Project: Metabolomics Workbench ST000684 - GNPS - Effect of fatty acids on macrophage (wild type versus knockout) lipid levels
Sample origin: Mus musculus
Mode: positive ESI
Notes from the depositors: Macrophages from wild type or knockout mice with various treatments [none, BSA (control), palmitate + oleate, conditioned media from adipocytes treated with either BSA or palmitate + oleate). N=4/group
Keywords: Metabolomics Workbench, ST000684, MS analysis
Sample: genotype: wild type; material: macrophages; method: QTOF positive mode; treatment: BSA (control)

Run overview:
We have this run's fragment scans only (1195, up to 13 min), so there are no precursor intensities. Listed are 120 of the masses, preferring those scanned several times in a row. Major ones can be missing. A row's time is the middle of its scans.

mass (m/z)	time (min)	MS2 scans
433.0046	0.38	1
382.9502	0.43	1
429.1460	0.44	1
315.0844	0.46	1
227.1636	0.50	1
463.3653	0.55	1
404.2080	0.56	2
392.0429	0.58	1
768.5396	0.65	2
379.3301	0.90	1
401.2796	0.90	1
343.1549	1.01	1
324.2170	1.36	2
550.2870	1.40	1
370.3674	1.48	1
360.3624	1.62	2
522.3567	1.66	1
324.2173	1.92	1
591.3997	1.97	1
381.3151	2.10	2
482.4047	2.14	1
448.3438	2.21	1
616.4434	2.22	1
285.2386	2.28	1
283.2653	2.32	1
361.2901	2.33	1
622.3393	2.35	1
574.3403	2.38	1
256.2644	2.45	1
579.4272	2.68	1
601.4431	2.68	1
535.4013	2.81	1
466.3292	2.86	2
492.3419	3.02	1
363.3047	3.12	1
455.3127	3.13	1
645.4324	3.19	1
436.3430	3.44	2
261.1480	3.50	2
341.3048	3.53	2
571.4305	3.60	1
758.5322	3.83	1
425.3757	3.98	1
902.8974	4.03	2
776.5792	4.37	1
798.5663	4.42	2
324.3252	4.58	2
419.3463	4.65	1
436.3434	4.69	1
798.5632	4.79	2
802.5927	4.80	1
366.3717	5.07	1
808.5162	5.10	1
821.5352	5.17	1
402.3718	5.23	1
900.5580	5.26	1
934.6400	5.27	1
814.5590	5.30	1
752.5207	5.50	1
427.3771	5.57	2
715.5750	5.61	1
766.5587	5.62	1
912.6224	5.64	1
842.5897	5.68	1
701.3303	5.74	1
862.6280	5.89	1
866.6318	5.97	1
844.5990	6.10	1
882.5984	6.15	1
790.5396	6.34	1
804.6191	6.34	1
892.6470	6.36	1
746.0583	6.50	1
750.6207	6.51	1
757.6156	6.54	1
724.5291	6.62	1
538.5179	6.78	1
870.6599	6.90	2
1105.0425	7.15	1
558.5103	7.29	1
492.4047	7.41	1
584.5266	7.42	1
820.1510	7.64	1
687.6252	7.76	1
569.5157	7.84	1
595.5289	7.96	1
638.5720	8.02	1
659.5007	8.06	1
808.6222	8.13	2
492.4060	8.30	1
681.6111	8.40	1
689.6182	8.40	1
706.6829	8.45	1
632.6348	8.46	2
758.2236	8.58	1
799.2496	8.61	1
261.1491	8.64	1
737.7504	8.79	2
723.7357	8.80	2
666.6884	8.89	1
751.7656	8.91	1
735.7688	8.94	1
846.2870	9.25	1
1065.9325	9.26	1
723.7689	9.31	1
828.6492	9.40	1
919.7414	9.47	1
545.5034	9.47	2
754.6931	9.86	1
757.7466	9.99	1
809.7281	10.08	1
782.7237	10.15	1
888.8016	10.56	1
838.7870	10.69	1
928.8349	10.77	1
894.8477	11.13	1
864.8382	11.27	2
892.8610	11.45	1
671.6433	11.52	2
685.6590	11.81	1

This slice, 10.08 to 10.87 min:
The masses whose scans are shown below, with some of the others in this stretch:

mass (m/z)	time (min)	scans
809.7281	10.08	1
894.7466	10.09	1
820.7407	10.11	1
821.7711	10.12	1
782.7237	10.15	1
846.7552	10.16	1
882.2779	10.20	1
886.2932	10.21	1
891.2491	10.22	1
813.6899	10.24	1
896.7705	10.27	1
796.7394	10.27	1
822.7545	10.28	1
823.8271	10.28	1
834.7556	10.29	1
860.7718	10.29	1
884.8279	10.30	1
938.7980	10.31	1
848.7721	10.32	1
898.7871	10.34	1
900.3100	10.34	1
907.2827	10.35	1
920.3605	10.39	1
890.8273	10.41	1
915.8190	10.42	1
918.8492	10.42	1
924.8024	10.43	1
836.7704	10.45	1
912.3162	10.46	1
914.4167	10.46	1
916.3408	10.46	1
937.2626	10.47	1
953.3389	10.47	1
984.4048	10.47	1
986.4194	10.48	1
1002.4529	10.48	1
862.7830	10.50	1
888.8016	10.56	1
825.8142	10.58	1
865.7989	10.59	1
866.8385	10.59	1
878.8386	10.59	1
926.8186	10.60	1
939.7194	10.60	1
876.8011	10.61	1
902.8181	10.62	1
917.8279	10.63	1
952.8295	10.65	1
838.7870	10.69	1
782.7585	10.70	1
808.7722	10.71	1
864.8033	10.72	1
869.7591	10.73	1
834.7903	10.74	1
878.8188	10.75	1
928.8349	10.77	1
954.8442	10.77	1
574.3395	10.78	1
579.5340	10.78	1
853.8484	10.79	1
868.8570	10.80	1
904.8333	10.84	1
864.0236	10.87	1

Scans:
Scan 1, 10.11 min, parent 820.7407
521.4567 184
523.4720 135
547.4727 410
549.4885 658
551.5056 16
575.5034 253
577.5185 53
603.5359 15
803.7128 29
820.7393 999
triacylglycerol; TG 48:2; C51H94O6; [M+NH4]+.
Peak assignments: m/z 820.7393 precursor; m/z 803.7128 C51H95O6+; m/z 577.5185 C37H69O4+; m/z 575.5034 C37H67O4+; m/z 549.4885 C35H65O4+; m/z 547.4727 C35H63O4+; m/z 523.4720 C33H63O4+; m/z 521.4567 C33H61O4+

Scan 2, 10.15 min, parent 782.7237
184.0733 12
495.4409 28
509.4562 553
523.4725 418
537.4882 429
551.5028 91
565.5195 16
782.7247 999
Level 3: TG 45:0 | C48H92O6 | [M+NH4]+.
Peak assignments: m/z 782.7247 precursor; m/z 551.5028 C35H67O4+; m/z 537.4882 C34H65O4+; m/z 523.4725 C33H63O4+; m/z 509.4562 C32H61O4+; m/z 495.4409 C31H59O4+

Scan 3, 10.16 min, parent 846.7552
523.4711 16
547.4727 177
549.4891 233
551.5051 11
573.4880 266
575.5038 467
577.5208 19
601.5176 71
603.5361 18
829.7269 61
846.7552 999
Lipid: TG 50:3 (C53H96O6, [M+NH4]+).
Peak assignments: m/z 846.7552 precursor; m/z 829.7269 C53H97O6+; m/z 601.5176 C39H69O4+; m/z 577.5208 C37H69O4+; m/z 575.5038 C37H67O4+; m/z 573.4880 C37H65O4+; m/z 549.4891 C35H65O4+; m/z 547.4727 C35H63O4+

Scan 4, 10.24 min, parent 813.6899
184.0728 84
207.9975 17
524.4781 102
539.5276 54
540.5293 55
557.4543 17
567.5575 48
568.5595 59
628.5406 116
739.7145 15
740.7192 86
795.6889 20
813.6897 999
A weak lead: SM 42:2;O2, C47H93N2O6P, [M+H]+. A better scan would help confirm this.
Peak assignments: m/z 813.6897 precursor; m/z 628.5406 C37H75NO4P+; m/z 184.0728 C5H15NO4P+

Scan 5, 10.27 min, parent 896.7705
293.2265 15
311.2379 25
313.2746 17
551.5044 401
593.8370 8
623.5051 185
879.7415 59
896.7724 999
[M+NH4]+ of TG 54:6, C57H98O6 (rule-based lipid annotation).
Peak assignments: m/z 896.7724 precursor; m/z 879.7415 C57H99O6+; m/z 623.5051 C41H67O4+; m/z 551.5044 C35H67O4+; m/z 313.2746 C19H37O3+; m/z 311.2379 C22H31O+

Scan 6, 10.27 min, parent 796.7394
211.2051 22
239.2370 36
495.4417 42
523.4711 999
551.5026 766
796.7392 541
Level 3: TG 46:0 | C49H94O6 | [M+NH4]+.
Peak assignments: m/z 796.7392 precursor; m/z 551.5026 C35H67O4+; m/z 523.4711 C33H63O4+; m/z 495.4417 C31H59O4+

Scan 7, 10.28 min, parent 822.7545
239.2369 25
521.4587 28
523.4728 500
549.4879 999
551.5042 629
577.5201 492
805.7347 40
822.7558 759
[M+NH4]+ of TG 48:1, C51H96O6 (rule-based lipid annotation). Only the total of carbons and double bonds is known.
Peak assignments: m/z 822.7558 precursor; m/z 577.5201 C37H69O4+; m/z 551.5042 C35H67O4+; m/z 549.4879 C35H65O4+; m/z 523.4728 C33H63O4+

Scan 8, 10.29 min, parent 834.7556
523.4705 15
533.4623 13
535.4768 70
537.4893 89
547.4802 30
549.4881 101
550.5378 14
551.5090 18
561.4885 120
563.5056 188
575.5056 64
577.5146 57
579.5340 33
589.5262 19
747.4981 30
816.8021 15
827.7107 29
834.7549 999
[M+NH4]+ of TG 49:2, C52H96O6 (rule-based lipid annotation).
Peak assignments: m/z 834.7549 precursor; m/z 579.5340 C37H71O4+; m/z 575.5056 C37H67O4+; m/z 563.5056 C36H67O4+; m/z 561.4885 C36H65O4+; m/z 549.4881 C35H65O4+; m/z 537.4893 C34H65O4+; m/z 523.4705 C33H63O4+

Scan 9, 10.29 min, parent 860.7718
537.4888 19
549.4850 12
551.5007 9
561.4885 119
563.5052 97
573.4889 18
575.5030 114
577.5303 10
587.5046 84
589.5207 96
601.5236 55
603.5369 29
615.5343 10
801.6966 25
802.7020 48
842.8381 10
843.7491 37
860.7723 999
[M+NH4]+ of TG 51:3, C54H98O6 (rule-based lipid annotation).
Peak assignments: m/z 860.7723 precursor; m/z 843.7491 C54H99O6+; m/z 802.7020 C51H94O6+•; m/z 801.6966 C51H93O6+; m/z 615.5343 C40H71O4+; m/z 603.5369 C39H71O4+; m/z 601.5236 C39H69O4+; m/z 589.5207 C38H69O4+; m/z 587.5046 C38H67O4+; m/z 575.5030 C37H67O4+; m/z 573.4889 C37H65O4+; m/z 563.5052 C36H67O4+; m/z 561.4885 C36H65O4+; m/z 551.5007 C35H67O4+; m/z 549.4850 C35H65O4+; m/z 537.4888 C34H65O4+

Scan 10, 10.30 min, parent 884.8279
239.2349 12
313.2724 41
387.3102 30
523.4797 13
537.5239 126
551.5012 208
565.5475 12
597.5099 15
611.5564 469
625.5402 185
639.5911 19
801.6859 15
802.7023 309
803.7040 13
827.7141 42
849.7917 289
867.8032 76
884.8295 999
Mass differences fit NH3 to 867.8032, H2O + NH3 to 849.7917. Formula: undetermined. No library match.

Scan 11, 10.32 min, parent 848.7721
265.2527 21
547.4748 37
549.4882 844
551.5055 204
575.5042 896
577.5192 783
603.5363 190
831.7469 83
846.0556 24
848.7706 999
[M+NH4]+ of TG 50:2, C53H98O6 (rule-based lipid annotation).
Peak assignments: m/z 848.7706 precursor; m/z 831.7469 C53H99O6+; m/z 603.5363 C39H71O4+; m/z 577.5192 C37H69O4+; m/z 575.5042 C37H67O4+; m/z 551.5055 C35H67O4+; m/z 549.4882 C35H65O4+; m/z 547.4748 C35H63O4+

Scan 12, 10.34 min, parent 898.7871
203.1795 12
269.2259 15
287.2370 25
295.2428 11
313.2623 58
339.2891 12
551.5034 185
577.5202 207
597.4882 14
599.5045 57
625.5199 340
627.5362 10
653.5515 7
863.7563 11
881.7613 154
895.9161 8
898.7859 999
triacylglycerol; TG 54:5; C57H100O6; [M+NH4]+.
Peak assignments: m/z 898.7859 precursor; m/z 881.7613 C57H101O6+; m/z 625.5199 C41H69O4+; m/z 599.5045 C39H67O4+; m/z 597.4882 C39H65O4+; m/z 577.5202 C37H69O4+; m/z 551.5034 C35H67O4+; m/z 287.2370 C20H31O+; m/z 269.2259 C20H29+

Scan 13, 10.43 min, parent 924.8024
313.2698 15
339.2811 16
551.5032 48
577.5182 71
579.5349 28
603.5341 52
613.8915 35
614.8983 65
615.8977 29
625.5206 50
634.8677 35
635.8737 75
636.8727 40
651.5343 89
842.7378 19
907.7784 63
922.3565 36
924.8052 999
Ion formula C59H106NO6+; adduct and structure open. Likely class: Glycerolipids.
Peak assignments: m/z 924.8052 precursor; m/z 907.7784 C59H103O6+; m/z 842.7378 C57H96NO3+; m/z 651.5343 C43H71O4+; m/z 625.5206 C41H69O4+; m/z 603.5341 C39H71O4+; m/z 579.5349 C37H71O4+; m/z 577.5182 C37H69O4+; m/z 551.5032 C35H67O4+

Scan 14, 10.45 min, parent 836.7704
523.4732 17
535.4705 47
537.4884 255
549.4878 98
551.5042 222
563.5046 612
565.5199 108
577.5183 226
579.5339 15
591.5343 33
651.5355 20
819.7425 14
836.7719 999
Level 3: TG 49:1 | C52H98O6 | [M+NH4]+.
Peak assignments: m/z 836.7719 precursor; m/z 591.5343 C38H71O4+; m/z 577.5183 C37H69O4+; m/z 565.5199 C36H69O4+; m/z 563.5046 C36H67O4+; m/z 551.5042 C35H67O4+; m/z 549.4878 C35H65O4+; m/z 537.4884 C34H65O4+; m/z 535.4705 C34H63O4+

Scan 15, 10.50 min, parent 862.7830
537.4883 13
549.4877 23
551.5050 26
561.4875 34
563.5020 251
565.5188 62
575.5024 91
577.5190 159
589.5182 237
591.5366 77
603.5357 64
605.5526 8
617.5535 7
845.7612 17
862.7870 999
triacylglycerol; TG 51:2; C54H100O6; [M+NH4]+.
Peak assignments: m/z 862.7870 precursor; m/z 845.7612 C54H101O6+; m/z 603.5357 C39H71O4+; m/z 591.5366 C38H71O4+; m/z 589.5182 C38H69O4+; m/z 577.5190 C37H69O4+; m/z 575.5024 C37H67O4+; m/z 565.5188 C36H69O4+; m/z 563.5020 C36H67O4+; m/z 561.4875 C36H65O4+; m/z 551.5050 C35H67O4+; m/z 549.4877 C35H65O4+; m/z 537.4883 C34H65O4+

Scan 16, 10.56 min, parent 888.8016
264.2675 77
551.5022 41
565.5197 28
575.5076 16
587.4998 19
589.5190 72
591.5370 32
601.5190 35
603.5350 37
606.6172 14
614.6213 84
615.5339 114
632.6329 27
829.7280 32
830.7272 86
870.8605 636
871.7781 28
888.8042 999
Ion formula C56H106NO6+; adduct and structure open.

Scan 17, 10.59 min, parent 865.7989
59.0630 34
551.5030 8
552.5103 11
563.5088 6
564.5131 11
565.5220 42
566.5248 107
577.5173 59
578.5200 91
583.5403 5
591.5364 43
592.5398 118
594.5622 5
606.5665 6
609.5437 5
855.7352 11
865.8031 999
Formula only (level 4): C53H101NO6, [M+NH4]+.
Peak assignments: m/z 865.8031 precursor; m/z 609.5437 C38H73O5+; m/z 591.5364 C38H71O4+; m/z 583.5403 C35H71N2O4+; m/z 565.5220 C36H69O4+; m/z 551.5030 C35H67O4+

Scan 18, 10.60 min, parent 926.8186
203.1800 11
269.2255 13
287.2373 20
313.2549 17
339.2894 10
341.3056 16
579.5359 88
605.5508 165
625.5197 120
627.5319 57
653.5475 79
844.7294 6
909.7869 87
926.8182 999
Level 3: TG 56:5 | C59H104O6 | [M+NH4]+.
Peak assignments: m/z 926.8182 precursor; m/z 909.7869 C59H105O6+; m/z 653.5475 C43H73O4+; m/z 627.5319 C41H71O4+; m/z 625.5197 C41H69O4+; m/z 605.5508 C39H73O4+; m/z 579.5359 C37H71O4+; m/z 341.3056 C21H41O3+; m/z 339.2894 C21H39O3+; m/z 313.2549 C22H33O+; m/z 287.2373 C20H31O+; m/z 269.2255 C20H29+; m/z 203.1800 C15H23+

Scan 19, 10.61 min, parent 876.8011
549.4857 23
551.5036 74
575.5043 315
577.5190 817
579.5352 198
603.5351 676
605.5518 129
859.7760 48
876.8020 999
Lipid: TG 52:2 (C55H102O6, [M+NH4]+). Sum composition; the individual chains are not resolved.
Peak assignments: m/z 876.8020 precursor; m/z 859.7760 C55H103O6+; m/z 605.5518 C39H73O4+; m/z 603.5351 C39H71O4+; m/z 579.5352 C37H71O4+; m/z 577.5190 C37H69O4+; m/z 575.5043 C37H67O4+; m/z 551.5036 C35H67O4+

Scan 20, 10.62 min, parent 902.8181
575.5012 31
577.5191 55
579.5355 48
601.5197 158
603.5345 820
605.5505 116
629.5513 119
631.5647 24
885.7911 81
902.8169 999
triacylglycerol; TG 54:3; C57H104O6; [M+NH4]+. Only the total of carbons and double bonds is known.
Peak assignments: m/z 902.8169 precursor; m/z 885.7911 C57H105O6+; m/z 629.5513 C41H73O4+; m/z 605.5505 C39H73O4+; m/z 603.5345 C39H71O4+; m/z 601.5197 C39H69O4+; m/z 579.5355 C37H71O4+; m/z 577.5191 C37H69O4+

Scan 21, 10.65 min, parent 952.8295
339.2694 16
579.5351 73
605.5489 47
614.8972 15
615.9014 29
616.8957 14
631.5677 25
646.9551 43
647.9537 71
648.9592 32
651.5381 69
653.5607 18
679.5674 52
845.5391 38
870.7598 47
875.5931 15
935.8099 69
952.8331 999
Ion formula C61H110NO6+; adduct and structure open. Likely class: Glycerolipids.
Peak assignments: m/z 952.8331 precursor; m/z 935.8099 C61H107O6+; m/z 870.7598 C55H100NO6+; m/z 679.5674 C45H75O4+; m/z 651.5381 C43H71O4+; m/z 631.5677 C41H75O4+; m/z 605.5489 C39H73O4+; m/z 579.5351 C37H71O4+; m/z 339.2694 C24H35O+

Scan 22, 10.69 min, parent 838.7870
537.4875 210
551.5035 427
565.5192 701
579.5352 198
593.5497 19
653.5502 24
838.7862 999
triacylglycerol; TG 49:0; C52H100O6; [M+NH4]+.
Peak assignments: m/z 838.7862 precursor; m/z 579.5352 C37H71O4+; m/z 565.5192 C36H69O4+; m/z 551.5035 C35H67O4+; m/z 537.4875 C34H65O4+

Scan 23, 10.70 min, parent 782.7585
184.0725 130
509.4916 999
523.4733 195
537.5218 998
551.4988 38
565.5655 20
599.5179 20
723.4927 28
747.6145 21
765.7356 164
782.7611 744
Ion C49H100NO5+, likely [M+NH4]+ of C49H96O5; structure open. Likely class: Glycerolipids.
Peak assignments: m/z 782.7611 precursor; m/z 765.7356 C49H97O5+; m/z 537.5218 C35H69O3+; m/z 509.4916 C33H65O3+

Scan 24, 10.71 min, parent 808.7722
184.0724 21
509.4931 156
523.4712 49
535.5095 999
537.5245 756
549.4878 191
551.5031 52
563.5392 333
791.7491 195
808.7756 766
Ion C51H102NO5+, likely [M+NH4]+ of C51H98O5; structure open. Likely class: Glycerolipids.
Peak assignments: m/z 808.7756 precursor; m/z 791.7491 C51H99O5+; m/z 563.5392 C37H71O3+; m/z 551.5031 C35H67O4+; m/z 537.5245 C35H69O3+; m/z 535.5095 C35H67O3+; m/z 523.4712 C33H63O4+; m/z 509.4931 C33H65O3+

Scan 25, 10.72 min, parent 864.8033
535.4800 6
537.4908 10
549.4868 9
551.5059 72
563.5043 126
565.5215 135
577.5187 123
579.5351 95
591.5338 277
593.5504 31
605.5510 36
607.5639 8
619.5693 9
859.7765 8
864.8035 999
[M+NH4]+ of TG 51:1, C54H102O6 (rule-based lipid annotation).
Peak assignments: m/z 864.8035 precursor; m/z 605.5510 C39H73O4+; m/z 593.5504 C38H73O4+; m/z 591.5338 C38H71O4+; m/z 579.5351 C37H71O4+; m/z 577.5187 C37H69O4+; m/z 565.5215 C36H69O4+; m/z 563.5043 C36H67O4+; m/z 551.5059 C35H67O4+

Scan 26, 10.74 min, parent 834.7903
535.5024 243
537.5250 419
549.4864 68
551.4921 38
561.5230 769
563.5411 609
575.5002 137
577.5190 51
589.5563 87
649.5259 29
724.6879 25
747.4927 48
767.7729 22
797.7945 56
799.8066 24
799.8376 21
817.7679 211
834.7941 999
Ion C53H104NO5+, likely [M+NH4]+ of C53H100O5; structure open. Likely class: Glycerolipids.
Peak assignments: m/z 834.7941 precursor; m/z 817.7679 C53H101O5+; m/z 589.5563 C39H73O3+; m/z 577.5190 C37H69O4+; m/z 563.5411 C37H71O3+; m/z 561.5230 C37H69O3+; m/z 549.4864 C35H65O4+; m/z 537.5250 C35H69O3+

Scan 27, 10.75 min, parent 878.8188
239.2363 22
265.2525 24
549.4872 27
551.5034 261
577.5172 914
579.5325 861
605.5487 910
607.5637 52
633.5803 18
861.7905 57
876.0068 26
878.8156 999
Level 3: TG 52:1 | C55H104O6 | [M+NH4]+.
Peak assignments: m/z 878.8156 precursor; m/z 861.7905 C55H105O6+; m/z 607.5637 C39H75O4+; m/z 605.5487 C39H73O4+; m/z 579.5325 C37H71O4+; m/z 577.5172 C37H69O4+; m/z 551.5034 C35H67O4+

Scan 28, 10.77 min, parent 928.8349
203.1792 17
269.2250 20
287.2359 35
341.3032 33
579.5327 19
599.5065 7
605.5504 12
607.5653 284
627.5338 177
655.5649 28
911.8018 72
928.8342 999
Lipid: TG 56:4 (C59H106O6, [M+NH4]+).
Peak assignments: m/z 928.8342 precursor; m/z 911.8018 C59H107O6+; m/z 655.5649 C43H75O4+; m/z 627.5338 C41H71O4+; m/z 607.5653 C39H75O4+; m/z 605.5504 C39H73O4+; m/z 579.5327 C37H71O4+; m/z 341.3032 C21H41O3+; m/z 287.2359 C20H31O+; m/z 269.2250 C20H29+; m/z 203.1792 C15H23+

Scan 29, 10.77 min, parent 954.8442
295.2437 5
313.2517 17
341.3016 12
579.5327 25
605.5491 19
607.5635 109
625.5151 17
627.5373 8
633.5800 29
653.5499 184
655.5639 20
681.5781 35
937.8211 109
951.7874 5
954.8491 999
[M+NH4]+ of TG 58:5, C61H108O6 (rule-based lipid annotation).
Peak assignments: m/z 954.8491 precursor; m/z 937.8211 C61H109O6+; m/z 681.5781 C45H77O4+; m/z 655.5639 C43H75O4+; m/z 653.5499 C43H73O4+; m/z 633.5800 C41H77O4+; m/z 627.5373 C41H71O4+; m/z 625.5151 C41H69O4+; m/z 607.5635 C39H75O4+; m/z 605.5491 C39H73O4+; m/z 579.5327 C37H71O4+; m/z 313.2517 C22H33O+

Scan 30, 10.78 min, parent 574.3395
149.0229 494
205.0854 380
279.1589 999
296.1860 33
Tentative formulas, best first: C32H48NO8+, score 0.37; C29H52NO8S+, score 0.31. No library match.

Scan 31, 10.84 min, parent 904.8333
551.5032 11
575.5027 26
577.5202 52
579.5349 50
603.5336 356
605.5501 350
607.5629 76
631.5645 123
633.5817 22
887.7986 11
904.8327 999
[M+NH4]+ of TG 54:2, C57H106O6 (rule-based lipid annotation). Sum composition; the individual chains are not resolved.
Peak assignments: m/z 904.8327 precursor; m/z 633.5817 C41H77O4+; m/z 631.5645 C41H75O4+; m/z 607.5629 C39H75O4+; m/z 605.5501 C39H73O4+; m/z 603.5336 C39H71O4+; m/z 579.5349 C37H71O4+; m/z 577.5202 C37H69O4+; m/z 575.5027 C37H67O4+

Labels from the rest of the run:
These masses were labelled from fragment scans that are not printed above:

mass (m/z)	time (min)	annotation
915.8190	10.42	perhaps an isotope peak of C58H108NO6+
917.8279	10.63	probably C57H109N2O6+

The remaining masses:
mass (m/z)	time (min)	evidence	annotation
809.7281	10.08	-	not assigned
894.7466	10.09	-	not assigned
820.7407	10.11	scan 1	TG 48:2, C51H94O6 [M+NH4]+
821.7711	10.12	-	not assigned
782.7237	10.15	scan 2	TG 45:0, C48H92O6 [M+NH4]+
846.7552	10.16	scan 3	TG 50:3, C53H96O6 [M+NH4]+
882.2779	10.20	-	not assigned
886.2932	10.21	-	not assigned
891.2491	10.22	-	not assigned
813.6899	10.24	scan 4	tentatively SM 42:2;O2, C47H93N2O6P [M+H]+
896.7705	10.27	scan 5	TG 54:6, C57H98O6 [M+NH4]+
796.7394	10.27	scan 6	TG 46:0, C49H94O6 [M+NH4]+
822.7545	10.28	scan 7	TG 48:1, C51H96O6 [M+NH4]+
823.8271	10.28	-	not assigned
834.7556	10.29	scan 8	TG 49:2, C52H96O6 [M+NH4]+
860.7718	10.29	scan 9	TG 51:3, C54H98O6 [M+NH4]+
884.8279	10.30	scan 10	not assigned
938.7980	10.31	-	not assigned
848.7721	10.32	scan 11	TG 50:2, C53H98O6 [M+NH4]+
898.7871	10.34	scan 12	TG 54:5, C57H100O6 [M+NH4]+
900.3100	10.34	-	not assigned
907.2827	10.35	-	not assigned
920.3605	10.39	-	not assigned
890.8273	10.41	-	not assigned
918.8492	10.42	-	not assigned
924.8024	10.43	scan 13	C59H106NO6+
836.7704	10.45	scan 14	TG 49:1, C52H98O6 [M+NH4]+
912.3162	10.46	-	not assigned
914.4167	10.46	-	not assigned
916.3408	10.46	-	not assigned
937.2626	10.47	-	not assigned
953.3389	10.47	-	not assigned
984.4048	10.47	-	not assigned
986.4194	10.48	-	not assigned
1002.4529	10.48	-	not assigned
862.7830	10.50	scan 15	TG 51:2, C54H100O6 [M+NH4]+
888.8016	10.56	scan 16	probably C56H106NO6+
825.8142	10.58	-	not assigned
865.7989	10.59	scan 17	probably C53H101NO6 [M+NH4]+
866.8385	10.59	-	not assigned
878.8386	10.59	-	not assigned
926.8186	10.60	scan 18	TG 56:5, C59H104O6 [M+NH4]+
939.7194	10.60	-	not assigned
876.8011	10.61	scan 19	TG 52:2, C55H102O6 [M+NH4]+
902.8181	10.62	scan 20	TG 54:3, C57H104O6 [M+NH4]+
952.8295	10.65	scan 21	C61H110NO6+
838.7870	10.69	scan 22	TG 49:0, C52H100O6 [M+NH4]+
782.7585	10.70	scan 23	probably C49H96O5 [M+NH4]+
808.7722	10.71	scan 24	probably C51H98O5 [M+NH4]+
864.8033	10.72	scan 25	TG 51:1, C54H102O6 [M+NH4]+
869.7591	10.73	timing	probably [M+Na]+ of the molecule that gives 864.8033 (TG 51:1)
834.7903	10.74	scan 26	probably C53H100O5 [M+NH4]+
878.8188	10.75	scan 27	TG 52:1, C55H104O6 [M+NH4]+
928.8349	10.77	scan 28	TG 56:4, C59H106O6 [M+NH4]+
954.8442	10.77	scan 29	TG 58:5, C61H108O6 [M+NH4]+
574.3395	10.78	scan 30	not assigned
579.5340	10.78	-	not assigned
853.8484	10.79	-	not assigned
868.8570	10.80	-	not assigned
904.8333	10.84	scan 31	TG 54:2, C57H106O6 [M+NH4]+
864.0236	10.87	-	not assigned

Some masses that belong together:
- At 10.72 min, 2 masses probably come from one molecule, TG 51:1 (C54H102O6): 864.8033 [M+NH4]+ and 869.7591 [M+Na]+.